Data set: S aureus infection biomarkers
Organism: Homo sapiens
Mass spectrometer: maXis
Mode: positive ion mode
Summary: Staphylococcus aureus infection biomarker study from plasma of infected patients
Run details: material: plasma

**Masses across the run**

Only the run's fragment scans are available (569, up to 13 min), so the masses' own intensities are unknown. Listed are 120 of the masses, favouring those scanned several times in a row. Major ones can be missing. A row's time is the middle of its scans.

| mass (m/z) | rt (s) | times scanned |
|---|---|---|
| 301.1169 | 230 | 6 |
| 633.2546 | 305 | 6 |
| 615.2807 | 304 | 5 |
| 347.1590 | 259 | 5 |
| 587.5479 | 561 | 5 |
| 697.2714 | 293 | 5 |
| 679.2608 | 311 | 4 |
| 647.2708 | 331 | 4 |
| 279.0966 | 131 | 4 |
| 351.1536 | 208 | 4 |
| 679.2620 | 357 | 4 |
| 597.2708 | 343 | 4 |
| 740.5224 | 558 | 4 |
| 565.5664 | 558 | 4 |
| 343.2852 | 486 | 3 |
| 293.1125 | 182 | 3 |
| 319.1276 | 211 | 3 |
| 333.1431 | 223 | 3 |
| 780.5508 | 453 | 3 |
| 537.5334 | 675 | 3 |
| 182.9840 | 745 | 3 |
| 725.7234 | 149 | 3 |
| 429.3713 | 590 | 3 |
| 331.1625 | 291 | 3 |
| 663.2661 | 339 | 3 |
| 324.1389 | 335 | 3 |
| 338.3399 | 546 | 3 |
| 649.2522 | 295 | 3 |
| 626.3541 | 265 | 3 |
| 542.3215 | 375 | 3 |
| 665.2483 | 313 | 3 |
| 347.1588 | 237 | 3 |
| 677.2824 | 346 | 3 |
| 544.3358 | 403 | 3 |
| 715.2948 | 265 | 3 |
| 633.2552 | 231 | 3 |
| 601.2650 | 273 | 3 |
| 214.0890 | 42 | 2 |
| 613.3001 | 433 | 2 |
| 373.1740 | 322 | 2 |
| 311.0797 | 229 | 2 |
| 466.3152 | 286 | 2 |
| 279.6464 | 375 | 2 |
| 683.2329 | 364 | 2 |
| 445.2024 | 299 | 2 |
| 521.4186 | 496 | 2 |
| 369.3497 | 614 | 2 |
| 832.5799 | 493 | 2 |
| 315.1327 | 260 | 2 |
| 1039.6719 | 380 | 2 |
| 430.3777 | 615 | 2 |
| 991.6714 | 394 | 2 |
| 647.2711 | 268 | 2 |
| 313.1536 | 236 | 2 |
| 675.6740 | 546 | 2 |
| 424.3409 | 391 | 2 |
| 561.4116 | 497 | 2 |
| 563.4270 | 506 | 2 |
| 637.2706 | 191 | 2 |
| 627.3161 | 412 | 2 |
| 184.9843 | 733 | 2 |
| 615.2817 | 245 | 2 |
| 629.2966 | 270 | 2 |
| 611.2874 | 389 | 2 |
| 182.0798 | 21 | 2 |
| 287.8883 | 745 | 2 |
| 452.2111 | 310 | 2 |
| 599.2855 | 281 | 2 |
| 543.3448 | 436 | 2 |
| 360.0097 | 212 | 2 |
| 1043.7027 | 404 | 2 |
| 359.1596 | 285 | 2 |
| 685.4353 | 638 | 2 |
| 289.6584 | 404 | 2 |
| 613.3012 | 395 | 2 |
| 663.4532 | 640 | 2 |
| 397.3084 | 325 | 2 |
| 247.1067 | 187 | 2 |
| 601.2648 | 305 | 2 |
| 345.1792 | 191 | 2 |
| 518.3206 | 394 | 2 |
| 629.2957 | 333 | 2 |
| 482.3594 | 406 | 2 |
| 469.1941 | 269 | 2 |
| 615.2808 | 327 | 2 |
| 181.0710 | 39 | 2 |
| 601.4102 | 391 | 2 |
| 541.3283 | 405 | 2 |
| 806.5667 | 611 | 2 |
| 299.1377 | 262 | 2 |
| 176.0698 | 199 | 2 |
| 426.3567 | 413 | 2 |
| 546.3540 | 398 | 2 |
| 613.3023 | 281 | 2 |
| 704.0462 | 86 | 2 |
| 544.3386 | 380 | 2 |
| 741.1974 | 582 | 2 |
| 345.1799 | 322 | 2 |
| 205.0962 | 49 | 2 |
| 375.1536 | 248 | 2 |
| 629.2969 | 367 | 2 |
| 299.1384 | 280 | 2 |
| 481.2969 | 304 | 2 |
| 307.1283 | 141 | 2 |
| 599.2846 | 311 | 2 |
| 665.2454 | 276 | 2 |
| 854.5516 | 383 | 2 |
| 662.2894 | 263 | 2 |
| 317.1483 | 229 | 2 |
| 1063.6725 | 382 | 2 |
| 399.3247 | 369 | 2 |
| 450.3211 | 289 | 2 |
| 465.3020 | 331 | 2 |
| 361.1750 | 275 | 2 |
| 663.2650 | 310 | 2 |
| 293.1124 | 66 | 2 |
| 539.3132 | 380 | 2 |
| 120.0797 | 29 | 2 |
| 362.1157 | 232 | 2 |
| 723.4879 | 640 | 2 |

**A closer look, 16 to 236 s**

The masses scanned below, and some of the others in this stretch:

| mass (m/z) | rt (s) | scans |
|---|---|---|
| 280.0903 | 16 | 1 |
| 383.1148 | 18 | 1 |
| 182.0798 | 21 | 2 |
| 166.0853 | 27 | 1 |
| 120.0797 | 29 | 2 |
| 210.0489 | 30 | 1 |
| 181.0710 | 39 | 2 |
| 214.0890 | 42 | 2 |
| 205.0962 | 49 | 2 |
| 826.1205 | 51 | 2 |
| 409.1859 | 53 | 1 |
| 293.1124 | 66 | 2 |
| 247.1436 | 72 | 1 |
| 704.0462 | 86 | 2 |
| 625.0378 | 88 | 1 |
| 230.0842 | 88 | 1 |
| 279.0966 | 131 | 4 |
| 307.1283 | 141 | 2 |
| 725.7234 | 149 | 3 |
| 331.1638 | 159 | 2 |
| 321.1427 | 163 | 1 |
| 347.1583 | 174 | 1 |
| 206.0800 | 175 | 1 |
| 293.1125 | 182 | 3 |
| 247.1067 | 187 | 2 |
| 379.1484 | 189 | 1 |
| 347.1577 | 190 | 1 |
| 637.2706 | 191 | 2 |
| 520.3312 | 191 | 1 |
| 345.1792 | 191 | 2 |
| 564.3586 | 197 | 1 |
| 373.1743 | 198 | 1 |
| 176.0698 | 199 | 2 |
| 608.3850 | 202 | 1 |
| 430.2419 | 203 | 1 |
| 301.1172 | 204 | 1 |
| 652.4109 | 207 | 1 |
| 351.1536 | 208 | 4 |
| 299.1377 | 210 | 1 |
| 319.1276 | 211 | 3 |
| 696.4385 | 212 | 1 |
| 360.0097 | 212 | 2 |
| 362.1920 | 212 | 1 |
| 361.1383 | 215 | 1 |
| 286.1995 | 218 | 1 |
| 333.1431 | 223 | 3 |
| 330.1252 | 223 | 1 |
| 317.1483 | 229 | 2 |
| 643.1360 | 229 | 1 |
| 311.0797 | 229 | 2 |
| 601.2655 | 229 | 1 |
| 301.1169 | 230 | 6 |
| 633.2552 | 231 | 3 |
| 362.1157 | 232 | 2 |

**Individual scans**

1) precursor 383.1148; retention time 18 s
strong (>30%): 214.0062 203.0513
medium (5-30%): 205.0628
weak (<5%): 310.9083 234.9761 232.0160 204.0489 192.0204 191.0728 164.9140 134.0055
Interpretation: Ion formula probably C12H24NaO12+. This ion alone may not settle the call. Confidence 0.52.
Fragment ions: 203.0513 C6H12NaO6+

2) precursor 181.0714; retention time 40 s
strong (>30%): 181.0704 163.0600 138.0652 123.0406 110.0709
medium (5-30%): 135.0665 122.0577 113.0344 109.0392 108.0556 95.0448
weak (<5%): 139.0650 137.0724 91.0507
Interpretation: Level 3: C7H8N4O2 | [M+H]+ | Theobromine or isomer | Cn1cnc2c1c(=O)[nH]c(=O)n2C.
Fragment ions: 108.0556 C5H6N3+ (C2H3NO2 lost) | 110.0709 C5H8N3+ (C2HNO2 lost) | 113.0344 C4H5N2O2+ (C3H4N2 lost) | 135.0665 C6H7N4+ (CH2O2 lost) | 138.0652 C6H8N3O+ (HNCO lost) | 163.0600 C7H7N4O+ (H2O lost) | 181.0704 C7H9N4O2+ precursor

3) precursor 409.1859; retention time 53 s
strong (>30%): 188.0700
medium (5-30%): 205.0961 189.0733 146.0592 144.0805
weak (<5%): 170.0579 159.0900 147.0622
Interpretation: The ion is C22H25N4O4+. Confidence 0.99. Class: Indoles and derivatives.
Fragment ions: 144.0805 C10H10N+ | 146.0592 C9H8NO+ | 159.0900 C10H11N2+ | 188.0700 C11H10NO2+ | 205.0961 C11H13N2O2+

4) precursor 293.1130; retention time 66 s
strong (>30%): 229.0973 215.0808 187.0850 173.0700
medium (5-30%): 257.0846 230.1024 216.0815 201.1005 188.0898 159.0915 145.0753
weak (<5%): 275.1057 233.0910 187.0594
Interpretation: C14H17N2O5+; most likely C14H16N2O5 as [M+H]+. No structure assigned. Confidence 0.86.
Fragment ions: 145.0753 C9H9N2+ | 159.0915 C10H11N2+ | 173.0700 C10H9N2O+ | 187.0594 C8H11O5+ | 187.0850 C11H11N2O+ | 201.1005 C12H13N2O+ (C2H4O4 lost) | 215.0808 C12H11N2O2+ (C2H6O3 lost) | 229.0973 C13H13N2O2+ (CH2O2 + H2O lost) | 233.0910 C12H13N2O3+ (C2H4O2 lost)

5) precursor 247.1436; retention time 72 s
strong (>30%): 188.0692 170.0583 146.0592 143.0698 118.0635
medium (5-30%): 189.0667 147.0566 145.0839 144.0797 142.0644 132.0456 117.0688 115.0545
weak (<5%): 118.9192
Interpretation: The ion is C14H19N2O2+. Confidence 1.00.
Fragment ions: 115.0545 C9H7+ | 117.0688 C9H9+ | 118.0635 C8H8N+ | 142.0644 C10H8N+ | 144.0797 C10H10N+ | 146.0592 C9H8NO+ | 170.0583 C11H8NO+ | 188.0692 C11H10NO2+ (C3H9N lost)

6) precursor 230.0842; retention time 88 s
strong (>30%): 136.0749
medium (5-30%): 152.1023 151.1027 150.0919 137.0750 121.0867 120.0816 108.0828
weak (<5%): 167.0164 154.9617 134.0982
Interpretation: Ion formula probably C10H16NO3S+. The call may need more than this one scan. Confidence 0.79.
Fragment ions: 136.0749 C8H10NO+ (C2H6O2S lost) | 167.0164 C8H7O2S+
Structure candidates for C10H15NO3S [M+H]+, most likely first: 47% 4-methoxy-3,5-dimethyl-2-(methylsulfonylmethyl)pyridine, COc1c(C)cnc(CS(C)(=O)=O)c1C | 53% other

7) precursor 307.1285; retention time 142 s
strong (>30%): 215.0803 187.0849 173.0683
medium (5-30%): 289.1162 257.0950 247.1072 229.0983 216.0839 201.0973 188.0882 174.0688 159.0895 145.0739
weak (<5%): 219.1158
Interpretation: Ion formula probably C15H19N2O5+. Confidence 0.67.
Fragment ions: 145.0739 C9H9N2+ | 159.0895 C10H11N2+ | 187.0849 C11H11N2O+ | 215.0803 C12H11N2O2+ (C3H8O3 lost) | 247.1072 C13H15N2O3+ (C2H4O2 lost) | 289.1162 C15H17N2O4+ (H2O lost)

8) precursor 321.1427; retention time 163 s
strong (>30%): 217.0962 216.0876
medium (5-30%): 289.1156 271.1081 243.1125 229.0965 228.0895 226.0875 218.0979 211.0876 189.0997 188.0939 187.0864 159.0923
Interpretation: C16H21N2O5+; most likely C16H20N2O5 as [M+H]+. No structure assigned. Confidence 0.80.
Fragment ions: 187.0864 C11H11N2O+ | 189.0997 C11H13N2O+ | 217.0962 C12H13N2O2+ | 229.0965 C13H13N2O2+ (C3H8O3 lost) | 243.1125 C14H15N2O2+ (C2H6O3 lost) | 271.1081 C15H15N2O3+ | 289.1156 C15H17N2O4+ (CH4O lost)

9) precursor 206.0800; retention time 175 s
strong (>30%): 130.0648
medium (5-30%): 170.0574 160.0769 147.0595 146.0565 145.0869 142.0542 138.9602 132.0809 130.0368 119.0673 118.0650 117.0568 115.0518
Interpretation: Neutral losses: 2 H2O to 170.0574. Tentative formulas, best first: C11H12NO3+ 0.94. Top candidate: [M+H]+ of C11H11NO3. Assuming C11H12NO3+: fragment formulas: 132.0809 C9H10N+, 130.0648 C9H8N+, 118.0650 C8H8N+. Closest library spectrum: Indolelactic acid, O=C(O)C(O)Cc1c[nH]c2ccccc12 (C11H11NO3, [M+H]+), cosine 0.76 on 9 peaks; too weak to name it.

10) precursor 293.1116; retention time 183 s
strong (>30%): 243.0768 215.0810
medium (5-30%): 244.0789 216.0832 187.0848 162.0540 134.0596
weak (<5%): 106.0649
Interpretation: C14H17N2O5+; most likely C14H16N2O5 as [M+H]+. No structure assigned. Confidence 0.88.
Fragment ions: 134.0596 C8H8NO+ | 162.0540 C9H8NO2+ | 187.0848 C11H11N2O+ | 215.0810 C12H11N2O2+ (C2H6O3 lost) | 243.0768 C13H11N2O3+

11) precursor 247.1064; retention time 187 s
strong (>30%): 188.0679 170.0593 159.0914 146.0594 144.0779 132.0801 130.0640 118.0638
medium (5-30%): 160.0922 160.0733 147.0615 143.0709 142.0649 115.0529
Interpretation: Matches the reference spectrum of N-Acetyltryptophan. Formula C13H14N2O3, ion [M+H]+, structure CC(O)=NC(Cc1c[nH]c2ccccc12)C(=O)O.
Fragment ions: 115.0529 C9H7+ | 118.0638 C8H8N+ from *c1c[nH]c2ccccc12 | 130.0640 C9H8N+ indolylmethyl (quinolinium) | 132.0801 C9H10N+ from *Cc1c[nH]c2ccccc12 | 142.0649 C10H8N+ | 146.0594 C9H8NO+ | 159.0914 C10H11N2+ tryptophan immonium | 160.0733 C10H10NO+ (C3H5NO2 lost) | 170.0593 C11H8NO+ (C2H7NO2 lost) | 188.0679 C11H10NO2+ from *C(Cc1c[nH]c2ccccc12)C(=O)O

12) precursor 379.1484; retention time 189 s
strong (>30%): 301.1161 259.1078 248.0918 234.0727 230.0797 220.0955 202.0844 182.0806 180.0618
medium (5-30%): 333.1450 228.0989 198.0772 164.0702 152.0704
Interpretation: C18H23N2O7+; most likely C18H22N2O7 as [M+H]+. No structure assigned. Confidence 0.75.
Fragment ions: 152.0704 C8H10NO2+ | 164.0702 C9H10NO2+ | 182.0806 C9H12NO3+ | 202.0844 C12H12NO2+ | 220.0955 C12H14NO3+ | 228.0989 C14H14NO2+ | 230.0797 C13H12NO3+ | 248.0918 C13H14NO4+ | 259.1078 C14H15N2O3+ | 301.1161 C16H17N2O4+ (C2H6O3 lost) | 333.1450 C17H21N2O5+ (CH2O2 lost)

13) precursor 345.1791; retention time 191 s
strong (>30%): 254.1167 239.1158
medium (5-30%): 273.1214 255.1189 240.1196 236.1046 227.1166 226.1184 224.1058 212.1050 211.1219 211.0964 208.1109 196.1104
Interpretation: C19H25N2O4+; most likely C19H24N2O4 as [M+H]+. No structure assigned. Confidence 0.75.
Fragment ions: 196.1104 C14H14N+ | 208.1109 C15H14N+ | 211.0964 C11H15O4+ | 211.1219 C14H15N2+ | 212.1050 C14H14NO+ | 224.1058 C15H14NO+ | 227.1166 C14H15N2O+ | 236.1046 C16H14NO+ | 239.1158 C15H15N2O+ | 254.1167 C16H16NO2+ (C3H9NO2 lost) | 273.1214 C15H17N2O3+ (C4H8O lost)

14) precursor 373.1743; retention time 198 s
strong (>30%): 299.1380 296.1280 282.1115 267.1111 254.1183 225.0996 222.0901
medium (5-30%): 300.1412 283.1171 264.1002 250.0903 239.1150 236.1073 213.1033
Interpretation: Ion formula probably C20H25N2O5+. Confidence 0.87.
Fragment ions: 222.0901 C15H12NO+ | 225.0996 C14H13N2O+ | 236.1073 C16H14NO+ | 239.1150 C15H15N2O+ | 264.1002 C17H14NO2+ | 267.1111 C16H15N2O2+ | 282.1115 C17H16NO3+ (C3H9NO2 lost) | 296.1280 C18H18NO3+ (C2H7NO2 lost) | 299.1380 C17H19N2O3+ (C3H6O2 lost)

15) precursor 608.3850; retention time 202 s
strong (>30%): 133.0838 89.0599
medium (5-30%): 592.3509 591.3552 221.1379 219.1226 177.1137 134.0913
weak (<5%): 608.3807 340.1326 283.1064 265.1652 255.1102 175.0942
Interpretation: The ion is C26H58NO14+. Confidence 1.00.
Fragment ions: 89.0599 C4H9O2+ | 133.0838 C6H13O3+ | 175.0942 C8H15O4+ | 219.1226 C10H19O5+ | 221.1379 C10H21O5+ | 591.3552 C26H55O14+ (NH3 lost) | 592.3509 C25H54NO14+ (CH4 lost) | 608.3807 C26H58NO14+ precursor

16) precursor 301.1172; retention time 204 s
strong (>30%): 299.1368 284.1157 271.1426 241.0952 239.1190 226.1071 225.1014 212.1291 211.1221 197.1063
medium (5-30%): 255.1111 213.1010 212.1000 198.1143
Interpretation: Ion formula probably C16H17N2O4+. Confidence 0.84.
Fragment ions: 197.1063 C13H13N2+ | 211.1221 C14H15N2+ (C2H2O4 lost) | 213.1010 C13H13N2O+ (C3H4O3 lost) | 225.1014 C14H13N2O+ (C2H4O3 lost) | 241.0952 C14H13N2O2+ (C2H4O2 lost) | 255.1111 C15H15N2O2+ (CH2O2 lost)

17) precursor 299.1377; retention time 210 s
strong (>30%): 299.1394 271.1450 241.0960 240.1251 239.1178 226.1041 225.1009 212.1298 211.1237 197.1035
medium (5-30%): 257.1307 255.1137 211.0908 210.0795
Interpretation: C17H19N2O3+; most likely C17H18N2O3 as [M+H]+. No structure assigned. Confidence 0.76.
Fragment ions: 225.1009 C14H13N2O+ (C3H6O2 lost) | 239.1178 C15H15N2O+ (C2H4O2 lost) | 241.0960 C14H13N2O2+ (C3H6O lost) | 299.1394 C17H19N2O3+ precursor

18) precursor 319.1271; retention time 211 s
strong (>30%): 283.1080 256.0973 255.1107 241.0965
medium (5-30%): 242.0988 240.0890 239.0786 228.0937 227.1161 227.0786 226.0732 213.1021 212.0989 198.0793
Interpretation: C16H19N2O5+; most likely C16H18N2O5 as [M+H]+. No structure assigned. Confidence 0.93.
Fragment ions: 213.1021 C13H13N2O+ | 227.1161 C14H15N2O+ (C2H4O4 lost) | 239.0786 C14H11N2O2+ | 241.0965 C14H13N2O2+ (C2H6O3 lost) | 255.1107 C15H15N2O2+ (CH2O2 + H2O lost) | 256.0973 C15H14NO3+ (CH5NO2 lost) | 283.1080 C16H15N2O3+ (2 H2O lost)

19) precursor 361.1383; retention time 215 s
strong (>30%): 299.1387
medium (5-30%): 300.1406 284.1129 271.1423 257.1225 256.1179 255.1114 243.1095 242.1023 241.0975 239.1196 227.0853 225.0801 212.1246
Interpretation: C18H21N2O6+; most likely C18H20N2O6 as [M+H]+. No structure assigned. Confidence 0.90.
Fragment ions: 241.0975 C14H13N2O2+ | 242.1023 C11H16NO5+ | 243.1095 C14H15N2O2+ | 255.1114 C15H15N2O2+ | 256.1179 C12H18NO5+ | 271.1423 C16H19N2O2+ (C2H2O4 lost) | 284.1129 C13H18NO6+ (C5H3N lost) | 299.1387 C17H19N2O3+ (CH2O3 lost)

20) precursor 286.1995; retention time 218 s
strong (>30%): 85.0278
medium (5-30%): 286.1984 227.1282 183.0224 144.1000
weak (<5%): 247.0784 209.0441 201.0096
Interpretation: Fragments are those of a acylcarnitine. Mass fits CAR 8:1, C15H27NO4, as [M+H]+. Double-bond position and branching are not determined.
Fragment ions: 85.0278 C4H5O2+ | 144.1000 C7H14NO2+ | 227.1282 C12H19O4+ (C3H9N lost) | 286.1984 C15H28NO4+ precursor

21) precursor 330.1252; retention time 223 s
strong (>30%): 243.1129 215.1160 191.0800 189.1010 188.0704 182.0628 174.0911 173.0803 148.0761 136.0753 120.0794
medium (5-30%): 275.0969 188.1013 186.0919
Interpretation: [M+H]+ of C17H19N3O2S; best candidate, uncertain: Ufiprazole, COc1ccc2nc(SCc3ncc(C)c(OC)c3C)[nH]c2c1. Confidence 0.53.
Fragment ions: 120.0794 C8H10N+ | 136.0753 C8H10NO+ | 148.0761 C9H10NO+ | 174.0911 C11H12NO+ | 182.0628 C9H12NOS+ | 188.0704 C11H10NO2+ | 189.1010 C11H13N2O+ | 191.0800 C10H11N2O2+ | 215.1160 C13H15N2O+
Structure candidates for C17H19N3O2S [M+H]+, most likely first: 53% Ufiprazole, COc1ccc2nc(SCc3ncc(C)c(OC)c3C)[nH]c2c1 | 3% COc1c(C)cnc(CSC2=Nc3nc(CO)ccc3C2)c1C | 44% other

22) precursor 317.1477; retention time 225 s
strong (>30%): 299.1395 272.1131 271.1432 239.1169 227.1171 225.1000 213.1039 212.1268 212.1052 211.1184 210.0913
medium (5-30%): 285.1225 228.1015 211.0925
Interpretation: C17H21N2O4+; most likely C17H20N2O4 as [M+H]+. No structure assigned. Confidence 0.82.
Fragment ions: 210.0913 C14H12NO+ | 212.1052 C14H14NO+ | 212.1268 C11H18NO3+ | 225.1000 C14H13N2O+ (C3H8O3 lost) | 227.1171 C14H15N2O+ (C3H6O3 lost) | 228.1015 C14H14NO2+ (C3H7NO2 lost) | 239.1169 C15H15N2O+ (C2H6O3 lost) | 271.1432 C16H19N2O2+ (CH2O2 lost) | 285.1225 C16H17N2O3+ (CH4O lost) | 299.1395 C17H19N2O3+ (H2O lost)

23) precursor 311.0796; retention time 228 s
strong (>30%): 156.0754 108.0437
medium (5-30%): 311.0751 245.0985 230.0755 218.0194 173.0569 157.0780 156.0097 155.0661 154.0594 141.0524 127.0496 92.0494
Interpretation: The ion is C12H15N4O4S+. Confidence 1.00.
Fragment ions: 92.0494 C6H6N+ | 108.0437 C6H6NO+ | 127.0496 C5H7N2O2+ | 154.0594 C6H8N3O2+ | 156.0097 C6H6NO2S+ | 156.0754 C6H10N3O2+

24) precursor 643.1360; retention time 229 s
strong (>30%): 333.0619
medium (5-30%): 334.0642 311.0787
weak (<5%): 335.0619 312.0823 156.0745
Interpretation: Ion formula probably C24H28N8NaO8S2+. Confidence 0.79.

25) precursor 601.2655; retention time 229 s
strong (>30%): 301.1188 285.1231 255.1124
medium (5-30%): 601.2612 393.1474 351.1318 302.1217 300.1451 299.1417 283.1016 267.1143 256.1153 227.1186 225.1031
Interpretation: C33H37N4O7+; most likely C33H36N4O7 as [M+H]+. No structure assigned. Confidence 0.94.
Fragment ions: 255.1124 C15H15N2O2+ | 267.1143 C21H15+ | 283.1016 C11H15N4O5+ | 299.1417 C22H19O+ | 351.1318 C20H19N2O4+ | 393.1474 C27H21O3+ | 601.2612 C33H37N4O7+ precursor

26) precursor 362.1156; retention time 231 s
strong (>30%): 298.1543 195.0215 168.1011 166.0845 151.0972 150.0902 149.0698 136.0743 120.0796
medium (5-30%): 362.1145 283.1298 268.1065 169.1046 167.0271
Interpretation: Level 3: C17H19N3O4S | [M+H]+ | Omeprazole sulfone or isomer | COc1ccc2[nH]c(S(=O)(=O)Cc3ncc(C)c(OC)c3C)nc2c1.
Fragment ions: 120.0796 C8H10N+ | 136.0743 C8H10NO+ | 149.0698 C8H9N2O+ | 150.0902 C9H12NO+ | 166.0845 C9H12NO2+ | 168.1011 C9H14NO2+ | 298.1543 C17H20N3O2+ (O2S lost) | 362.1145 C17H20N3O4S+ precursor

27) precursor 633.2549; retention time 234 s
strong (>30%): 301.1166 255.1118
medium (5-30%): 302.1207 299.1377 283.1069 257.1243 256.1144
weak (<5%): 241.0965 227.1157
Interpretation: Ion formula probably C33H37N4O9+. The call may need more than this one scan. Confidence 0.50.
Fragment ions: 227.1157 C14H15N2O+ | 241.0965 C14H13N2O2+ | 255.1118 C15H15N2O2+ | 283.1069 C16H15N2O3+ | 299.1377 C17H19N2O3+ | 301.1166 C16H17N2O4+

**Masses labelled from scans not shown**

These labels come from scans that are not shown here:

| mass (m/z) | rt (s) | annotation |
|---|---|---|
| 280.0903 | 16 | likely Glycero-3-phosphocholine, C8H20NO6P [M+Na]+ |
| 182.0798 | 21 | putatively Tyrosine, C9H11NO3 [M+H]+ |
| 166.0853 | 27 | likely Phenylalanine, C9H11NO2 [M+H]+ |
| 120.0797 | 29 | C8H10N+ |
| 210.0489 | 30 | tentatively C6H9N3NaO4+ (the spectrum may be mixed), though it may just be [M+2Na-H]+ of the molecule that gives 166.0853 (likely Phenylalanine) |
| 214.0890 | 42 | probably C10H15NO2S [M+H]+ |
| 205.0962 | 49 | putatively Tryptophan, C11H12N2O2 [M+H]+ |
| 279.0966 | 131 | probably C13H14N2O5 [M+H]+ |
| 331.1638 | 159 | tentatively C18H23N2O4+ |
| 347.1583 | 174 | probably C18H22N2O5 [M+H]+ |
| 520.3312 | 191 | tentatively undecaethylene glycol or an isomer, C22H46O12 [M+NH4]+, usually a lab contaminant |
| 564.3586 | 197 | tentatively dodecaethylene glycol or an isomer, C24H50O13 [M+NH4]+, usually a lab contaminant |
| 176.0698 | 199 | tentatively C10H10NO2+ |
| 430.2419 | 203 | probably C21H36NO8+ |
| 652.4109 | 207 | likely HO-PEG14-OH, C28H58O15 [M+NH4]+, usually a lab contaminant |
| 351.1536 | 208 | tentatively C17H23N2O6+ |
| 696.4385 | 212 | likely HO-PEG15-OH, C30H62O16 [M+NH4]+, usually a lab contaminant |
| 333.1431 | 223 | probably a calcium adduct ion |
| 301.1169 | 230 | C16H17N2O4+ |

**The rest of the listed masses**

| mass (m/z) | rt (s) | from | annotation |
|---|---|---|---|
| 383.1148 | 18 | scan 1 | tentatively C12H24NaO12+ |
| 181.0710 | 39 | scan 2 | tentatively Theobromine or an isomer, C7H8N4O2 [M+H]+ |
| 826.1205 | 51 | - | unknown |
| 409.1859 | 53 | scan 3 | C22H25N4O4+ |
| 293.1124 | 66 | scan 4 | probably C14H16N2O5 [M+H]+ |
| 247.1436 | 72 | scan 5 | C14H19N2O2+ |
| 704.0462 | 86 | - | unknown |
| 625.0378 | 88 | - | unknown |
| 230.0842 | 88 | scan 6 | tentatively C10H16NO3S+ |
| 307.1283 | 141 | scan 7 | tentatively C15H19N2O5+ |
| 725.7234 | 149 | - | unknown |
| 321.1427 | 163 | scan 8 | probably C16H20N2O5 [M+H]+ |
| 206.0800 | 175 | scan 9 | unknown |
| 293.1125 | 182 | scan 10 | probably C14H16N2O5 [M+H]+ |
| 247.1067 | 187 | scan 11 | putatively N-Acetyltryptophan, C13H14N2O3 [M+H]+ |
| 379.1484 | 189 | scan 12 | probably C18H22N2O7 [M+H]+ |
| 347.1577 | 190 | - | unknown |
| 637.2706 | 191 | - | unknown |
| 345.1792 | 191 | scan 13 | probably C19H24N2O4 [M+H]+ |
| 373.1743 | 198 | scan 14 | tentatively C20H25N2O5+ |
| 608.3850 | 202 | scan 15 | C26H58NO14+, in a PEG-type series, so probably a contaminant |
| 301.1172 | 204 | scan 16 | tentatively C16H17N2O4+ |
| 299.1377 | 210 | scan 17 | probably C17H18N2O3 [M+H]+ |
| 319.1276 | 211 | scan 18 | probably C16H18N2O5 [M+H]+ |
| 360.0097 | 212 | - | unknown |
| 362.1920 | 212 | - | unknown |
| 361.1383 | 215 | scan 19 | probably C18H20N2O6 [M+H]+ |
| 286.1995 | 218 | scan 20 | CAR 8:1, C15H27NO4 [M+H]+ |
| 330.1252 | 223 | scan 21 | tentatively Ufiprazole, C17H19N3O2S [M+H]+ |
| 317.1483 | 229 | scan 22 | probably C17H20N2O4 [M+H]+ |
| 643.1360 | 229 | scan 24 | tentatively C24H28N8NaO8S2+ |
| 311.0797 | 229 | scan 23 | C12H15N4O4S+ |
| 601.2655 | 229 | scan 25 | probably C33H36N4O7 [M+H]+ |
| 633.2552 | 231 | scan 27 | tentatively C33H37N4O9+ |
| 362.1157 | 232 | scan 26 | tentatively Omeprazole sulfone or an isomer, C17H19N3O4S [M+H]+ |